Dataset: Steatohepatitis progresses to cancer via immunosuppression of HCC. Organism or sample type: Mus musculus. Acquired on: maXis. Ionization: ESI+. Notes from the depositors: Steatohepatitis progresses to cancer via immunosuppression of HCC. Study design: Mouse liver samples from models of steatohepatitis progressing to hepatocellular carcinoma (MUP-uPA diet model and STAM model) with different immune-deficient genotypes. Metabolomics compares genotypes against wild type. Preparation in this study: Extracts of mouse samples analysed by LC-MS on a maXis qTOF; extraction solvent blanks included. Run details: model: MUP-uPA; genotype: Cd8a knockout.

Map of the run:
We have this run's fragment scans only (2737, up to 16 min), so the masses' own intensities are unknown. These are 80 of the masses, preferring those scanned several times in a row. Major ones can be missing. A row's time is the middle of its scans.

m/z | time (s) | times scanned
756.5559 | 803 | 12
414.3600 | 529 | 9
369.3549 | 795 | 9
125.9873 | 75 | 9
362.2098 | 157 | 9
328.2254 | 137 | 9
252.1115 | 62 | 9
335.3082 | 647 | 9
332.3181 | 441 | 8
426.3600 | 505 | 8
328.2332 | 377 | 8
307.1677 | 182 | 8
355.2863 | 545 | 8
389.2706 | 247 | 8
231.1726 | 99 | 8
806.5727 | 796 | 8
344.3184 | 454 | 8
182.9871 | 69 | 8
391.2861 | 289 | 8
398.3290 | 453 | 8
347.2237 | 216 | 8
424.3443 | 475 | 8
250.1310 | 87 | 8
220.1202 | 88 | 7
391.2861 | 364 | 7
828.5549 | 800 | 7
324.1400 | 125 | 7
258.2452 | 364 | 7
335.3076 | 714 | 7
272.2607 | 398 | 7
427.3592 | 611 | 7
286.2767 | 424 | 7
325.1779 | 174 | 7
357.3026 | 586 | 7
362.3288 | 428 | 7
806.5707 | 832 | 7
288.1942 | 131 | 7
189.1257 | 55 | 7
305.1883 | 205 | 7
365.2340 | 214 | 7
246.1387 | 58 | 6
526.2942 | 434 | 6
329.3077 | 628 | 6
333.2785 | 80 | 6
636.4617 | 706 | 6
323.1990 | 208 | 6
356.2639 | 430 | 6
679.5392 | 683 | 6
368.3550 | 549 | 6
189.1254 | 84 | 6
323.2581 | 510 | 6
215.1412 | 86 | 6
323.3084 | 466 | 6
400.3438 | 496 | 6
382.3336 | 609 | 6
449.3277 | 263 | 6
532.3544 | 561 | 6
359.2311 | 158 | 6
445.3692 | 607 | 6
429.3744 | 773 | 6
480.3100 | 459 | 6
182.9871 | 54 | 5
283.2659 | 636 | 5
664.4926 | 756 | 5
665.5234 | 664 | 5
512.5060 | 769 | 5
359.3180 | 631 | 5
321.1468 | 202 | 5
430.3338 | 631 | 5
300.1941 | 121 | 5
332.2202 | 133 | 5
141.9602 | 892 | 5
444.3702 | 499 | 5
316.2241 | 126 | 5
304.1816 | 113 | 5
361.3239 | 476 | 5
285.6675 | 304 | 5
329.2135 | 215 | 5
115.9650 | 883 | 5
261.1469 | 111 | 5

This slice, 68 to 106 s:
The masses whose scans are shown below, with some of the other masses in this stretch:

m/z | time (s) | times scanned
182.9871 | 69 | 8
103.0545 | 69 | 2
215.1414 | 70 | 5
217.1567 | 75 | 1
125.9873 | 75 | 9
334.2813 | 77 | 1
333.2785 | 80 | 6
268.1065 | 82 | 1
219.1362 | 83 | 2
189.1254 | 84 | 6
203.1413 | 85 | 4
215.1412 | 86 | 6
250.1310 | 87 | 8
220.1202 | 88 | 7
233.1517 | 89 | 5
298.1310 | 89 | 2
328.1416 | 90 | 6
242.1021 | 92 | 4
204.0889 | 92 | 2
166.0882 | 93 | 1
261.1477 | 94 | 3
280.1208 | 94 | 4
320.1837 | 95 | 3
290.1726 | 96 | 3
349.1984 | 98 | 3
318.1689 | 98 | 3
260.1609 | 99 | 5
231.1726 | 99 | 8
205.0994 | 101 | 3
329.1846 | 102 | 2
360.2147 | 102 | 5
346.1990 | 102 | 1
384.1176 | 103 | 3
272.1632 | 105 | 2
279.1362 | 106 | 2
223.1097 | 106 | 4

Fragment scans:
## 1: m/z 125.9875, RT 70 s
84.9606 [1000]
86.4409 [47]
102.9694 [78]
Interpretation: Best ion formula, uncertain: C3H6Cl2N+. This scan alone may not settle the call.
Peak assignments:
  84.9606: CH3Cl2+ (C2H3N lost)

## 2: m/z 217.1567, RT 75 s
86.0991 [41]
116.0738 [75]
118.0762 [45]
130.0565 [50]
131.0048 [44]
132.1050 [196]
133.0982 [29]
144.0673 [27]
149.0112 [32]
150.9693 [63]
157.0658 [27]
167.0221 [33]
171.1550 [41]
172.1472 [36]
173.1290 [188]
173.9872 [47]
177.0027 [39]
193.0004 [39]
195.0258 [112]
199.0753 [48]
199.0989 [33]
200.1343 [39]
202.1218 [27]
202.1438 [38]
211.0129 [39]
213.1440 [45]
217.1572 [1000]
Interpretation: The ion is C10H21N2O3+. This scan alone may not settle the call.

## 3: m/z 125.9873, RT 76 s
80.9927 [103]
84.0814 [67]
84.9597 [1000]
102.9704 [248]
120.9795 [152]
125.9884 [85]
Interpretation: Reads as inorganic or metal-containing ion.

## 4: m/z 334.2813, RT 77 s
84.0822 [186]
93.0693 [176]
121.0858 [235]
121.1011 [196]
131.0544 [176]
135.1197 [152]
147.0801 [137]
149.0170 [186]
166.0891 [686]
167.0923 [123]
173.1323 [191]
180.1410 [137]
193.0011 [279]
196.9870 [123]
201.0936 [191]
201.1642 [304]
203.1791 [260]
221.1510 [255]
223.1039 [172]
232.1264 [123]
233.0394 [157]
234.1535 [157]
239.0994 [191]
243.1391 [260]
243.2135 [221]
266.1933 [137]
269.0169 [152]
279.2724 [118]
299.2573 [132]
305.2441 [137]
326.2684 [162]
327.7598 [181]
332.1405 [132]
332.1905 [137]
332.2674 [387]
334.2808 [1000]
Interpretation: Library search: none. Formula: undetermined. Small ions: 121.0858 C5H13O3+, 84.0822 C5H10N+.

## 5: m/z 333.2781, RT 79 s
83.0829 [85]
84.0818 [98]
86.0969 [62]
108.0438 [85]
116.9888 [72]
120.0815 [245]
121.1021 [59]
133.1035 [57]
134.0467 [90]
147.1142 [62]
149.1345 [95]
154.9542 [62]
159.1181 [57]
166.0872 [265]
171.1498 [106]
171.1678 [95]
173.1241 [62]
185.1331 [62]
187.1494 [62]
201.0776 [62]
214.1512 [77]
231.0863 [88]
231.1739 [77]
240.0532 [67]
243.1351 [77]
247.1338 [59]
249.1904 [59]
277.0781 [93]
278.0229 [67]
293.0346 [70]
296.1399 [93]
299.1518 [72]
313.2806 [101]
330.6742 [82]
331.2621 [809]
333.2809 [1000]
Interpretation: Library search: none. Formula: undetermined. Small ions: 149.1345 C11H17+, 86.0969 C5H12N+, 84.0818 C5H10N+.

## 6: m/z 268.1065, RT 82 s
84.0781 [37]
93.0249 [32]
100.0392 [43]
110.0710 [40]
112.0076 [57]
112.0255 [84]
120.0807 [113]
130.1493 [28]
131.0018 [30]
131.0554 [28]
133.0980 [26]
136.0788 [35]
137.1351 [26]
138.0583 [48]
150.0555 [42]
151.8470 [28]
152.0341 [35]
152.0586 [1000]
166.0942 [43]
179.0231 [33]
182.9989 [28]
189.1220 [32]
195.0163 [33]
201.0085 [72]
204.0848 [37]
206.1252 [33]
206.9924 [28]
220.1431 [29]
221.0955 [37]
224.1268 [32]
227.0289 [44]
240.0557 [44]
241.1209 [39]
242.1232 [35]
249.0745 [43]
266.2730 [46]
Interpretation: Likely formula C10H13N5O4 ([M+H]+, ion C10H14N5O4+). This scan alone may not settle the call.
Chance of each structure for C10H13N5O4 [M+H]+:
  2'-Deoxyguanosine, N=c1nc(O)c2ncn(C3CC(O)C(CO)O3)c2[nH]1 0.40
  Nc1nc(=O)[nH]c2c1ncn2C1CC(O)C(CO)O1 0.04
  other 0.56
Peak assignments:
  100.0392: C4H6NO2+
  110.0710: C5H8N3+
  120.0807: C8H10N+
  150.0555: C8H8NO2+
  152.0586: C5H6N5O+

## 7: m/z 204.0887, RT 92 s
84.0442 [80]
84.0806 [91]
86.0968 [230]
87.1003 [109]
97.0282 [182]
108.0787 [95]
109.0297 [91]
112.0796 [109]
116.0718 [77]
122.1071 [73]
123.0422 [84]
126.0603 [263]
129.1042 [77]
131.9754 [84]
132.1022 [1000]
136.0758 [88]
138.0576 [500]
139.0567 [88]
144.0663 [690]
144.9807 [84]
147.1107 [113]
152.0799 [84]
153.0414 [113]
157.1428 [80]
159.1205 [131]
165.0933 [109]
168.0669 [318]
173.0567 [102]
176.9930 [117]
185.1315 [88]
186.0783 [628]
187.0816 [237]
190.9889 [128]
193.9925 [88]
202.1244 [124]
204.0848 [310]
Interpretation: The ion is C8H14NO5+. May be an in-source fragment.
Peak assignments:
  84.0442: C4H6NO+
  84.0806: C5H10N+
  86.0968: C5H12N+
  97.0282: C5H5O2+
  109.0297: C6H5O2+
  116.0718: C5H10NO2+ (C3H4O3 lost)
  132.1022: C6H14NO2+ (C2O3 lost)
  138.0576: C7H8NO2+
  144.0663: C6H10NO3+ (C2H4O2 lost)
  168.0669: C8H10NO3+ (2 H2O lost)
  186.0783: C8H12NO4+ (H2O lost)

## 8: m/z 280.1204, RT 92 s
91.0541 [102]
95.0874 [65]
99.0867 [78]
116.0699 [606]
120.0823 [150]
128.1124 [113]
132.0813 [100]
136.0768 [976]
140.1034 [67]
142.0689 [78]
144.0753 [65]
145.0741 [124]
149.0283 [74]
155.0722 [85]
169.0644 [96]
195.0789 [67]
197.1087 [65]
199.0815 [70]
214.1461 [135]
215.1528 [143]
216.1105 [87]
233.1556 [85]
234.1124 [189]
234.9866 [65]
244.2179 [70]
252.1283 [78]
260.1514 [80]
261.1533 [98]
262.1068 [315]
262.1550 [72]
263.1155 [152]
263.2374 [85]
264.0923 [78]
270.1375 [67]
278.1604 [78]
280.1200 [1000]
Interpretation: The ion is C14H18NO5+.
Peak assignments:
  91.0541: C7H7+
  95.0874: C7H11+
  116.0699: C5H10NO2+
  120.0823: C8H10N+
  132.0813: C9H10N+
  136.0768: C8H10NO+
  155.0722: C8H11O3+
  169.0644: C12H9O+
  234.1124: C13H16NO3+ (CH2O2 lost)
  262.1068: C14H16NO4+ (H2O lost)
  280.1200: C14H18NO5+ (precursor)

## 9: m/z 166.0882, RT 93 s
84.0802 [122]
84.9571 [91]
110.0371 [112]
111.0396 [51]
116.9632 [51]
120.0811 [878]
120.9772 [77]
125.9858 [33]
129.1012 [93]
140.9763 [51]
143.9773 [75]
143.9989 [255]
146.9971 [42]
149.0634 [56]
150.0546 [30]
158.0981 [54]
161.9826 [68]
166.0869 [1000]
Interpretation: Likely formula C9H11NO2 ([M+H]+, ion C9H12NO2+).
Chance of each structure for C9H11NO2 [M+H]+:
  Phenylalanine, NC(Cc1ccccc1)C(=O)O 0.39
  other 0.61
Peak assignments:
  84.0802: C5H10N+ (C4H2O2 lost)
  120.0811: C8H10N+ (CH2O2 lost)
  166.0869: C9H12NO2+ (precursor)

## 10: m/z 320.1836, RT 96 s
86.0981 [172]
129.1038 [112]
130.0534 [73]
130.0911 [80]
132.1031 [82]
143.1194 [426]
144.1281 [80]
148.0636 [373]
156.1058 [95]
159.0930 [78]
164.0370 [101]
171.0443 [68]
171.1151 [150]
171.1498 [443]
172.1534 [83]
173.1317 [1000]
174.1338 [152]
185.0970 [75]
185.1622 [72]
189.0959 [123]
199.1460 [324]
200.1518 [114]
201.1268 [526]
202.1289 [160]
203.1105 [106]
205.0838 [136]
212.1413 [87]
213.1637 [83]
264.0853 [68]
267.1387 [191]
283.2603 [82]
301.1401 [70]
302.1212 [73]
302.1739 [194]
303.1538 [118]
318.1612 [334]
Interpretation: Likely formula C13H25N3O6 ([M+H]+, ion C13H26N3O6+). This scan alone may not settle the call.
Peak assignments:
  86.0981: C5H12N+
  129.1038: C6H13N2O+
  132.1031: C6H14NO2+
  143.1194: C7H15N2O+
  159.0930: C10H11N2+
  164.0370: C8H6NO3+
  171.0443: C11H7O2+
  171.1151: C8H15N2O2+
  171.1498: C9H19N2O+
  173.1317: C8H17N2O2+
  199.1460: C10H19N2O2+
  201.1268: C9H17N2O3+
  205.0838: C7H13N2O5+
  212.1413: C10H18N3O2+
  213.1637: C11H21N2O2+
  267.1387: C13H19N2O4+ (2 H2O + NH3 lost)
  302.1739: C13H24N3O5+ (H2O lost)
  303.1538: C13H23N2O6+ (NH3 lost)

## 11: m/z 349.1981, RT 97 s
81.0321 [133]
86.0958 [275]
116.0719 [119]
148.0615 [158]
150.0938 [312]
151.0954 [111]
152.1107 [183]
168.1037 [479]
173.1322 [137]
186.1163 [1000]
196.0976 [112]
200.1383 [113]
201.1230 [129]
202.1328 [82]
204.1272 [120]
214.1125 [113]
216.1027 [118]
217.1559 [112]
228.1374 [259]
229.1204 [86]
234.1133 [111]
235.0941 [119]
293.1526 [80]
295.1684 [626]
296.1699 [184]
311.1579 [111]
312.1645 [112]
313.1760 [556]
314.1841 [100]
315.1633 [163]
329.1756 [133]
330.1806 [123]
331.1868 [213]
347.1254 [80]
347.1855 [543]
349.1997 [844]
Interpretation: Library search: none. Ranked ion formulas (unconfirmed): C15H29N2O7+ 0.50. Neutral losses: H2O to 331.1868, 2 H2O to 313.1760, 3 H2O to 295.1684, C5H8O4 to 217.1559. Small ions: 116.0719 C5H10NO2+, 86.0958 C5H12N+.

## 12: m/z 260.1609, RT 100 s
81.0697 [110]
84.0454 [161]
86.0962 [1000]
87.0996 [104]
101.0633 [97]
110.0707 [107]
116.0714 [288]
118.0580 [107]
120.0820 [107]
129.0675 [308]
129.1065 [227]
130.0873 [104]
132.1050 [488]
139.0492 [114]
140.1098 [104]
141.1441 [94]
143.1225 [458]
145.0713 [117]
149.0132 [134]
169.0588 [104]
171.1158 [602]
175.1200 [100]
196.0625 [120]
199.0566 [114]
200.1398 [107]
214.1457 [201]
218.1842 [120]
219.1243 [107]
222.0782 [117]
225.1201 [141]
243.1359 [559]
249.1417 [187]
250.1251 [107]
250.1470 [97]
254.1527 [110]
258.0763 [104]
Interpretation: Likely formula C11H21N3O4 ([M+H]+, ion C11H22N3O4+). Likely class: Carboxylic acids and derivatives.
Chance of each structure for C11H21N3O4 [M+H]+:
  Ala-Gly-Ile, CCC(C)C(NC(=O)CNC(=O)C(C)N)C(=O)O 0.05
  Gly-Ala-Ile, CCC(C)C(NC(=O)C(C)NC(=O)CN)C(=O)O 0.05
  CC(C)CC(NC(=O)CCC(N)C(N)=O)C(=O)O (in silico) 0.04
  other 0.86
Peak assignments:
  81.0697: C6H9+
  84.0454: C4H6NO+
  86.0962: C5H12N+
  110.0707: C5H8N3+
  116.0714: C5H10NO2+
  120.0820: C8H10N+
  129.0675: C5H9N2O2+
  130.0873: C6H12NO2+
  140.1098: C8H14NO+
  171.1158: C8H15N2O2+ (C3H7NO2 lost)
  200.1398: C9H18N3O2+ (C2H4O2 lost)
  243.1359: C11H19N2O4+ (NH3 lost)

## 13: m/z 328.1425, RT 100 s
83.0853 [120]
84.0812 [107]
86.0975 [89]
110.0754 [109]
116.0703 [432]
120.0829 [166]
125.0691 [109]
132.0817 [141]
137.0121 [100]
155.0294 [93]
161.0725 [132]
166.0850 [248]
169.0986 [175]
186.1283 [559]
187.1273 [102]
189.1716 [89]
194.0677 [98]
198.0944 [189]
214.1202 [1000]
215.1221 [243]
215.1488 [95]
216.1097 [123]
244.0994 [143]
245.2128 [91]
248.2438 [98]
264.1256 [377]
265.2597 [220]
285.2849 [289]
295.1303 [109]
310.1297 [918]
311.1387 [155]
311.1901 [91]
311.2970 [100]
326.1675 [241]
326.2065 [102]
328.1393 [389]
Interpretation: Likely formula C15H21NO7 ([M+H]+, ion C15H22NO7+). This scan alone may not settle the call.
Peak assignments:
  83.0853: C6H11+
  84.0812: C5H10N+
  86.0975: C5H12N+
  116.0703: C5H10NO2+
  120.0829: C8H10N+
  132.0817: C9H10N+
  186.1283: C13H16N+
  194.0677: C6H12NO6+
  198.0944: C13H12NO+
  244.0994: C14H14NO3+
  264.1256: C14H18NO4+ (CH2O2 + H2O lost)
  310.1297: C15H20NO6+ (H2O lost)
  328.1393: C15H22NO7+ (precursor)

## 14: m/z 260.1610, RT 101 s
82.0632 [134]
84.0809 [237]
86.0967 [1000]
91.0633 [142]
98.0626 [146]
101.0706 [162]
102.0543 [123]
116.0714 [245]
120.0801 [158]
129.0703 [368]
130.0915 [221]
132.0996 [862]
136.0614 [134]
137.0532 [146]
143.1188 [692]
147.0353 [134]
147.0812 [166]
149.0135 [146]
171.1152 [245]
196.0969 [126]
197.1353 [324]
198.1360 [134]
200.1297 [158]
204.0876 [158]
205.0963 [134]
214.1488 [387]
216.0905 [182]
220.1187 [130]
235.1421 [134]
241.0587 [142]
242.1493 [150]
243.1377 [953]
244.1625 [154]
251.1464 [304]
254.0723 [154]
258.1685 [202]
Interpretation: Likely formula C11H21N3O4 ([M+H]+, ion C11H22N3O4+).
Chance of each structure for C11H21N3O4 [M+H]+:
  CC(C)CC(NC(=O)CCC(N)C(N)=O)C(=O)O (in silico) 0.11
  Gln-Leu, CC(C)CC(NC(=O)C(N)CCC(N)=O)C(=O)O 0.04
  other 0.85
Peak assignments:
  84.0809: C5H10N+
  86.0967: C5H12N+
  98.0626: C5H8NO+
  101.0706: C4H9N2O+
  102.0543: C4H8NO2+
  116.0714: C5H10NO2+
  120.0801: C8H10N+
  129.0703: C10H9+
  136.0614: C4H10NO4+
  143.1188: C7H15N2O+
  147.0812: C10H11O+
  171.1152: C8H15N2O2+ (C3H7NO2 lost)
  196.0969: C10H14NO3+
  200.1297: C10H18NO3+ (CH4N2O lost)
  242.1493: C11H20N3O3+ (H2O lost)
  243.1377: C11H19N2O4+ (NH3 lost)

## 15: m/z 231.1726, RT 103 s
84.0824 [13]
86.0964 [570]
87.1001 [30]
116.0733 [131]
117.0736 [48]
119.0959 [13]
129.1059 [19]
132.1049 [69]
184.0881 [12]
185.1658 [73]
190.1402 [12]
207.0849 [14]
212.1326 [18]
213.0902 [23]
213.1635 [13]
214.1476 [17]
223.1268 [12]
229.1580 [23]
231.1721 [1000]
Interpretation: Likely formula C11H22N2O3 ([M+H]+, ion C11H23N2O3+). Likely class: Carboxylic acids and derivatives.
Peak assignments:
  86.0964: C5H12N+
  116.0733: C5H10NO2+
  185.1658: C10H21N2O+ (CH2O2 lost)
  231.1721: C11H23N2O3+ (precursor)

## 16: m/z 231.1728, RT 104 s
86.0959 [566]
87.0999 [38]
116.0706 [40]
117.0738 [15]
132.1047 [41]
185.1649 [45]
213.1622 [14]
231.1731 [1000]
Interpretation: Likely formula C11H22N2O3 ([M+H]+, ion C11H23N2O3+).
Peak assignments:
  86.0959: C5H12N+
  116.0706: C5H10NO2+
  132.1047: C6H14NO2+ (C5H9NO lost)
  185.1649: C10H21N2O+ (CH2O2 lost)
  231.1731: C11H23N2O3+ (precursor)

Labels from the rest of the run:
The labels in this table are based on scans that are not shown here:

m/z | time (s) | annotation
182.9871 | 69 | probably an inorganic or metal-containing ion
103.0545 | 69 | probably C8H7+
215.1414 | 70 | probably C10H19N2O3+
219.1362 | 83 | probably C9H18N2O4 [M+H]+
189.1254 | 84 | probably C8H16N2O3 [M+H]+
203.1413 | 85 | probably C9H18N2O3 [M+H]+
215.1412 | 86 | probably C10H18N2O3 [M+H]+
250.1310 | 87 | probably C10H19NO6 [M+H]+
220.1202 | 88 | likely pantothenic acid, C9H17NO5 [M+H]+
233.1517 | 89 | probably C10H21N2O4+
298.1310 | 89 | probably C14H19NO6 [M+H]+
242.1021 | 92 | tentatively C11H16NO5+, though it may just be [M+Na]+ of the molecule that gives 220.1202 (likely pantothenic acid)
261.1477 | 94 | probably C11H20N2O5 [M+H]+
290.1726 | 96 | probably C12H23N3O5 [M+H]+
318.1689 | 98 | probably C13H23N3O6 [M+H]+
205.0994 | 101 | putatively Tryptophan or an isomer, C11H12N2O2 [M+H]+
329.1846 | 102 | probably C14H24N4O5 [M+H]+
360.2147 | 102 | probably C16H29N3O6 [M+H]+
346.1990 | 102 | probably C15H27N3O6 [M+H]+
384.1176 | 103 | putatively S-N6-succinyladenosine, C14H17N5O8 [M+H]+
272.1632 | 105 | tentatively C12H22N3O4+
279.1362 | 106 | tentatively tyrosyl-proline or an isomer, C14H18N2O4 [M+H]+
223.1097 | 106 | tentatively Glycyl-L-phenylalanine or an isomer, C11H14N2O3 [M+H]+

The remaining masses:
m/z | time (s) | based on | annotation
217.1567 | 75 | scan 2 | probably C10H21N2O3+
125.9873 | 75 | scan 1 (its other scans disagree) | tentatively C3H6Cl2N+
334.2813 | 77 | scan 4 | unknown
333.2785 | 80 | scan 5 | unknown
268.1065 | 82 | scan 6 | probably C10H13N5O4 [M+H]+
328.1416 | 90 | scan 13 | probably C15H21NO7 [M+H]+
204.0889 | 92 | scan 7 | C8H14NO5+
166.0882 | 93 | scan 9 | probably C9H11NO2 [M+H]+
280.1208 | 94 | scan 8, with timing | probably [M+H-H2O]+ of the molecule that gives 298.1310 (C14H19NO6)
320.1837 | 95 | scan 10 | probably C13H25N3O6 [M+H]+
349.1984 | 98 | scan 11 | unknown
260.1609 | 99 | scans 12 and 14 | probably C11H21N3O4 [M+H]+
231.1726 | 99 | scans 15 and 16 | probably C11H22N2O3 [M+H]+

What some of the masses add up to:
- At 89 s, 2 masses probably come from one molecule, C14H19NO6: 298.1310 [M+H]+ and 280.1208 [M+H-H2O]+.